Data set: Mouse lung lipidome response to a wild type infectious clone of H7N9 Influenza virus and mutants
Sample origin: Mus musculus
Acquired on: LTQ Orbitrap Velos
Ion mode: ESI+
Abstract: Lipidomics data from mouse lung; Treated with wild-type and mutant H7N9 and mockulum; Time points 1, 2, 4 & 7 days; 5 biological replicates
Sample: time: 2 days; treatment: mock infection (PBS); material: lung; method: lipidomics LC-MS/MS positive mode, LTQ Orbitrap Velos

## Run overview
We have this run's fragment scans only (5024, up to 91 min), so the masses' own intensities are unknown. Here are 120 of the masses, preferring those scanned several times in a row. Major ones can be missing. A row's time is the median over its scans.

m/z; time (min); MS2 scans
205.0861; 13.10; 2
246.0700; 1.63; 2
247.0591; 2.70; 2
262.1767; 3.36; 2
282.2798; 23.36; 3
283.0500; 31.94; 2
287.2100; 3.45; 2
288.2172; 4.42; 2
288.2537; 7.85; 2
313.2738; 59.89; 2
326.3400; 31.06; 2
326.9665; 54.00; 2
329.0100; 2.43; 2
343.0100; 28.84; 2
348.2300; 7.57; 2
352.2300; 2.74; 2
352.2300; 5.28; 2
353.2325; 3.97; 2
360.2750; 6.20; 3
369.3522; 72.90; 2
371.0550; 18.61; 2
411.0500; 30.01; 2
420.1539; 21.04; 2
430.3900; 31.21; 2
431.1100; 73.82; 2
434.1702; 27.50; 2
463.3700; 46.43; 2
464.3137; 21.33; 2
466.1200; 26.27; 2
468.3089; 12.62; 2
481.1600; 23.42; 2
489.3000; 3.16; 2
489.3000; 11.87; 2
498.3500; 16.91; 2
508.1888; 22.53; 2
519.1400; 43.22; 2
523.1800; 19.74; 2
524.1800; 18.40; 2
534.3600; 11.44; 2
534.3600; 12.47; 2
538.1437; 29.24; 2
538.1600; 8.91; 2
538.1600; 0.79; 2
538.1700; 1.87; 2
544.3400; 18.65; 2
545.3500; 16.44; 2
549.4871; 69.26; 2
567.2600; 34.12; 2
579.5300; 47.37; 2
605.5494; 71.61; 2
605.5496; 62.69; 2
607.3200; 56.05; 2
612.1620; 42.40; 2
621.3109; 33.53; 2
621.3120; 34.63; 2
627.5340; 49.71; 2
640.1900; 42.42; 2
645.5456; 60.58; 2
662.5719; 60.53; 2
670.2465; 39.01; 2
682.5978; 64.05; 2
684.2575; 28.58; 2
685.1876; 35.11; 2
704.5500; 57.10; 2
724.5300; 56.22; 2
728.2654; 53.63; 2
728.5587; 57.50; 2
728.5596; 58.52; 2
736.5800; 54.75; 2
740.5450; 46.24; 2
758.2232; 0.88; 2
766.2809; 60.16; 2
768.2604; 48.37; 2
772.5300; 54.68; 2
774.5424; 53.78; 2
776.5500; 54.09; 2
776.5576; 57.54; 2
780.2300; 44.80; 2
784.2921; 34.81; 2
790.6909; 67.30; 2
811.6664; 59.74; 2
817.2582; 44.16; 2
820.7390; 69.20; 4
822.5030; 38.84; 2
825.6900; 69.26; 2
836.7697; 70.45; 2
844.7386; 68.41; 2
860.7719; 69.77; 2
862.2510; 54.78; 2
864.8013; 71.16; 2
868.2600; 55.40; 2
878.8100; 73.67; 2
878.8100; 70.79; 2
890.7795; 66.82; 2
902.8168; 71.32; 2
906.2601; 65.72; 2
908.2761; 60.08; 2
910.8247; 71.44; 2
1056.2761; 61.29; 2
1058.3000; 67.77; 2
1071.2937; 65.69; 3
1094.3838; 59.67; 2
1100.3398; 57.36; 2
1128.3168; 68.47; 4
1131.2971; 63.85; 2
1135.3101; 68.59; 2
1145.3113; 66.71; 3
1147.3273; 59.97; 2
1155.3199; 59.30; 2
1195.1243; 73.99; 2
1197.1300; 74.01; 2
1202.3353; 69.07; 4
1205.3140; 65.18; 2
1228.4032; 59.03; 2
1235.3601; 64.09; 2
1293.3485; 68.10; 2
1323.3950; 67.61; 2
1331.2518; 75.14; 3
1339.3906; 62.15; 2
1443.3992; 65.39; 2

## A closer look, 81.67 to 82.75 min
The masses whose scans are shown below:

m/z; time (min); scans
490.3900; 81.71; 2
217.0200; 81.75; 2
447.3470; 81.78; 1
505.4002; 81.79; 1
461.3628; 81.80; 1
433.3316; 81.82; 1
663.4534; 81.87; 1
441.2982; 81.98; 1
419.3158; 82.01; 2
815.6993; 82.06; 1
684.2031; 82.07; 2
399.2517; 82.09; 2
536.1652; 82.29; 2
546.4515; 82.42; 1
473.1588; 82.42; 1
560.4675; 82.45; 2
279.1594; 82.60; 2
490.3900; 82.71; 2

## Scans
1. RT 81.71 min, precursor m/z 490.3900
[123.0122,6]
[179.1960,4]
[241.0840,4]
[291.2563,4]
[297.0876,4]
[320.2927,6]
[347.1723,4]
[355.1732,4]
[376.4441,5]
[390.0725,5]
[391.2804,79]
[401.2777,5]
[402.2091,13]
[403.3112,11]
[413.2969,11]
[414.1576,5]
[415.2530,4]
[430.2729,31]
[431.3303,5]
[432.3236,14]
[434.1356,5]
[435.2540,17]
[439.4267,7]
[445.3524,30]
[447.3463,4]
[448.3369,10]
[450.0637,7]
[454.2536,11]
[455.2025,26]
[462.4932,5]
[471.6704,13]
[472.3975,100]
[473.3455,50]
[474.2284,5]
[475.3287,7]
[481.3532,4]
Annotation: Best ion formula, uncertain: C30H52NO4+. This scan alone may not settle the call. Much of the strong signal is not assigned to this ion.

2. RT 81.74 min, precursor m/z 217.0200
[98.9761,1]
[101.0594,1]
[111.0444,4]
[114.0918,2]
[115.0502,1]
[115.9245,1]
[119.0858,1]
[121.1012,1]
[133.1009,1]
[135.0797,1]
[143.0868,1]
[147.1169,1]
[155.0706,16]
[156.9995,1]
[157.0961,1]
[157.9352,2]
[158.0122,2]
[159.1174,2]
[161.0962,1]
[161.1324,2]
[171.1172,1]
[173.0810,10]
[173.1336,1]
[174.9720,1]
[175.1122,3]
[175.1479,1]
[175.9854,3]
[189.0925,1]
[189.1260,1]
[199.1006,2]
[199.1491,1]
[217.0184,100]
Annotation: No confident formula. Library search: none.

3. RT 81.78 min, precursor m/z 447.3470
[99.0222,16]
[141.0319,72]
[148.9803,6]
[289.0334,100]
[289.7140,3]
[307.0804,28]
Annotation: Best ion formula, uncertain: C28H47O4+. This scan alone may not settle the call. Much of the strong signal is not assigned to this ion.

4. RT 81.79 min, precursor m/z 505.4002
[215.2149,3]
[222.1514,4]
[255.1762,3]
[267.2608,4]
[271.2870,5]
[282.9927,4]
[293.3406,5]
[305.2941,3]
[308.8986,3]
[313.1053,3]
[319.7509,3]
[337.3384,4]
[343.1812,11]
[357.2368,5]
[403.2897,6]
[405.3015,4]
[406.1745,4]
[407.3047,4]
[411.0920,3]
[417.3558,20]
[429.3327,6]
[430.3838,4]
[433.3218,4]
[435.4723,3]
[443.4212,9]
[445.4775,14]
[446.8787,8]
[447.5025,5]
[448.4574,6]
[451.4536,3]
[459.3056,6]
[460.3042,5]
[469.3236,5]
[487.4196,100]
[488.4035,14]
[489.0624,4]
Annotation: Best ion formula, uncertain: C30H53N2O4+. This scan alone may not settle the call. Much of the strong signal is not assigned to this ion.

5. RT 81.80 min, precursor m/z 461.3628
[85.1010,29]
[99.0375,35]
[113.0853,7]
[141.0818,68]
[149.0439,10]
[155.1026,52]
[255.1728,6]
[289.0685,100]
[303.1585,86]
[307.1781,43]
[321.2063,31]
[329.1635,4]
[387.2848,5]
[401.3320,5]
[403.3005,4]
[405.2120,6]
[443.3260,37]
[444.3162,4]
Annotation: Composition C29H49O4+; not identified further. This scan alone may not settle the call. Much of the strong signal is not assigned to this ion.

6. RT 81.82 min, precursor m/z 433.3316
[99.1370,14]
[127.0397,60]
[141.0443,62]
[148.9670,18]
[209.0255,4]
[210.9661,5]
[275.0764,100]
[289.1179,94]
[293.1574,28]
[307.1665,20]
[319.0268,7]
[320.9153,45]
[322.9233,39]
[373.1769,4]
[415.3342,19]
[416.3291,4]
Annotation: Fragments with one fitting formula: 141.0443 C9H5N2+, 127.0397 C6H7O3+. No confident formula. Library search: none.

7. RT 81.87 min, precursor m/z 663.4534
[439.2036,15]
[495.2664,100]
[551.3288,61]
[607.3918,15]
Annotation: Likely Tris(2,4-di-tert-butylphenyl)phosphate, CC(C)(C)c1ccc(OP(=O)(Oc2ccc(C(C)(C)C)cc2C(C)(C)C)Oc2ccc(C(C)(C)C)cc2C(C)(C)C)c(C(C)(C)C)c1 (C42H63O4P, [M+H]+). Likely class: Organic phosphoric acids and derivatives.
Possible structures for C42H63O4P [M+H]+ (probability): Tris(2,4-di-tert-butylphenyl)phosphate, CC(C)(C)c1ccc(OP(=O)(Oc2ccc(C(C)(C)C)cc2C(C)(C)C)Oc2ccc(C(C)(C)C)cc2C(C)(C)C)c(C(C)(C)C)c1, p=0.80; tris(3,5-ditert-butylphenyl) phosphate, CC(C)(C)c1cc(OP(=O)(Oc2cc(C(C)(C)C)cc(C(C)(C)C)c2)Oc2cc(C(C)(C)C)cc(C(C)(C)C)c2)cc(C(C)(C)C)c1, p=0.04; not listed, p=0.16
Peaks: 439.2036 C26H32O4P+; 495.2664 C30H40O4P+; 551.3288 C34H48O4P+; 607.3918 C38H56O4P+ loss of C4H8

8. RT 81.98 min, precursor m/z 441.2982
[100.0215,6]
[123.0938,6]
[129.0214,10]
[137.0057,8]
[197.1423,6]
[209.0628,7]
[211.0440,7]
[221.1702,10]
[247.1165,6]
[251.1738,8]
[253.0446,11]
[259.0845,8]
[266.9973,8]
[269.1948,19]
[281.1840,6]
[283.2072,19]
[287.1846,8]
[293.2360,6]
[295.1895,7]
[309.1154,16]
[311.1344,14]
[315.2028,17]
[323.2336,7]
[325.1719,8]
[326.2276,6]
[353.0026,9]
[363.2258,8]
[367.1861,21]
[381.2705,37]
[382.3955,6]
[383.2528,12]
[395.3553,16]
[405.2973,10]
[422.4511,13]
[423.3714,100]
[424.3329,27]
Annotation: Best ion formula, uncertain: C26H42NaO4+. Another ion of the same compound would help confirm this.

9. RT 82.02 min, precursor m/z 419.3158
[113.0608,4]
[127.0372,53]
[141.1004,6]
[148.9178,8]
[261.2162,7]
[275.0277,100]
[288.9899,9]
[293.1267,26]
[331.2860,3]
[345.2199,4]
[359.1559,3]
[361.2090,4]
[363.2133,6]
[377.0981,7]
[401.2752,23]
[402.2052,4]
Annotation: Composition C26H43O4+; not identified further. This scan alone may not settle the call. Much of the strong signal is not assigned to this ion.

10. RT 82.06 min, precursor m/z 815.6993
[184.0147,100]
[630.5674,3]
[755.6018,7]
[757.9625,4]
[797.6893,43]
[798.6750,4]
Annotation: Best ion formula, uncertain: C47H96N2O6P+. This scan alone may not settle the call.

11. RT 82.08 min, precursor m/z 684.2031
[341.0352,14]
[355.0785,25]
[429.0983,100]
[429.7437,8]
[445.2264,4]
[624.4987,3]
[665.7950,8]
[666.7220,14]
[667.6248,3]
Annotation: Reads as siloxane background ion. This scan alone may not settle the call.

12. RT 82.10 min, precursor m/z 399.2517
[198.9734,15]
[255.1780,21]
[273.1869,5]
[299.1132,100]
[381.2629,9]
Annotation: Composition C18H40O7P+; not identified further. This scan alone may not settle the call. Much of the strong signal is not assigned to this ion.

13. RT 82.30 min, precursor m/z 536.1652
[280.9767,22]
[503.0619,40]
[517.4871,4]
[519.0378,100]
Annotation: Reads as siloxane background ion. This scan alone may not settle the call.

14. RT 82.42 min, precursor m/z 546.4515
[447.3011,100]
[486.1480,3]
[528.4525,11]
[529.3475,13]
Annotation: Best ion formula, uncertain: C34H60NO4+. This scan alone may not settle the call. Much of the strong signal is not assigned to this ion.

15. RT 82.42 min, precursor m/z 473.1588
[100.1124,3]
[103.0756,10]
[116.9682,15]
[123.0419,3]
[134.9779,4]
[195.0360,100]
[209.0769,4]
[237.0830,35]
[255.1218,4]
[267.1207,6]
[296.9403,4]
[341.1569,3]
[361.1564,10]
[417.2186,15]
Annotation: Fragments with one fitting formula: 103.0756 C5H11O2+. No confident formula. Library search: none.

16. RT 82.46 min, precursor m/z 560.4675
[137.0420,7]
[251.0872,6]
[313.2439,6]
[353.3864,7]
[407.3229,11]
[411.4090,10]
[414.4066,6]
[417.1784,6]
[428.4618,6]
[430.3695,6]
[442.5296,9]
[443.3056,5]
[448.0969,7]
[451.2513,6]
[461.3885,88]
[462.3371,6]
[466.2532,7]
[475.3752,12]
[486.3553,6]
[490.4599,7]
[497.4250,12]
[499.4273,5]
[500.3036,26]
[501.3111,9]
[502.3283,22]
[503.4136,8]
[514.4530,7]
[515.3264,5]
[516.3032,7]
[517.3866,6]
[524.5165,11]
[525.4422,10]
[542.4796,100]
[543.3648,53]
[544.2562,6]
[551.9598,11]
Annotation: Best ion formula, uncertain: C35H62NO4+. This scan alone may not settle the call.

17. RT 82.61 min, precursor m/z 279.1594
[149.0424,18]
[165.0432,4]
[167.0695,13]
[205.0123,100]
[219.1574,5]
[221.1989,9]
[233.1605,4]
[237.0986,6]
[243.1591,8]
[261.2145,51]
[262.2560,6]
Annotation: Composition C16H23O4+; not identified further. This scan alone may not settle the call. Much of the strong signal is not assigned to this ion.

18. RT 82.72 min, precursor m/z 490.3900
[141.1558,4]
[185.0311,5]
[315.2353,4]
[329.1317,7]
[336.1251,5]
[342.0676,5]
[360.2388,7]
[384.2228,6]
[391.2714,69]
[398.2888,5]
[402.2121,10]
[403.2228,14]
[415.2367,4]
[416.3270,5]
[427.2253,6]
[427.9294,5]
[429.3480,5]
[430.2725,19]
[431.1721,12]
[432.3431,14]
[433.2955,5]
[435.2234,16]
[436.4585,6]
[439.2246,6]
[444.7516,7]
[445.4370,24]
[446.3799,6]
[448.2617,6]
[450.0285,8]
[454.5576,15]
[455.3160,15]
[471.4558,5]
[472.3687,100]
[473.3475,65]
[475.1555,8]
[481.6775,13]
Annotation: Best ion formula, uncertain: C30H52NO4+.

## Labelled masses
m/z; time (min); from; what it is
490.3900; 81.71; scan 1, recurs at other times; tentatively C30H52NO4+ (the spectrum may be mixed) (perhaps background, or a peak's tail)
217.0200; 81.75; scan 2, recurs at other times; unknown (perhaps background, or a peak's tail)
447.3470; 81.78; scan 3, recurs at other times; tentatively C28H47O4+ (the spectrum may be mixed) (perhaps background, or a peak's tail)
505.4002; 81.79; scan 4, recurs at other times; tentatively C30H53N2O4+ (the spectrum may be mixed) (perhaps background, or a peak's tail)
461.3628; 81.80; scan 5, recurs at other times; probably C29H49O4+ (the spectrum may be mixed) (perhaps background, or a peak's tail)
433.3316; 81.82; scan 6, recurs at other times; unknown (perhaps background, or a peak's tail)
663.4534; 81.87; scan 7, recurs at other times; likely Tris(2,4-di-tert-butylphenyl)phosphate, C42H63O4P [M+H]+, usually a lab contaminant (perhaps background, or a peak's tail)
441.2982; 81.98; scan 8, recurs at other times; tentatively C26H42NaO4+ (perhaps background, or a peak's tail)
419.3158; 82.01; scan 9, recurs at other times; probably C26H43O4+ (the spectrum may be mixed) (perhaps background, or a peak's tail)
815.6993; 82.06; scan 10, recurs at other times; tentatively C47H96N2O6P+ (perhaps background, or a peak's tail)
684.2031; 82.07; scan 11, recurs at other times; probably a siloxane background ion (perhaps background, or a peak's tail)
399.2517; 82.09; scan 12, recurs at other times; probably C18H40O7P+ (the spectrum may be mixed) (perhaps background, or a peak's tail)
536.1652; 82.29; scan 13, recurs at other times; probably a siloxane background ion (perhaps background, or a peak's tail)
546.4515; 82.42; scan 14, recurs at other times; tentatively C34H60NO4+ (the spectrum may be mixed) (perhaps background, or a peak's tail)
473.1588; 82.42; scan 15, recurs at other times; unknown (perhaps background, or a peak's tail)
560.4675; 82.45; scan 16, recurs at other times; tentatively C35H62NO4+ (perhaps background, or a peak's tail)
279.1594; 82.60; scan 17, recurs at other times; probably C16H23O4+ (the spectrum may be mixed) (perhaps background, or a peak's tail)
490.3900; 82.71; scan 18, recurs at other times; tentatively C30H52NO4+ (perhaps background, or a peak's tail)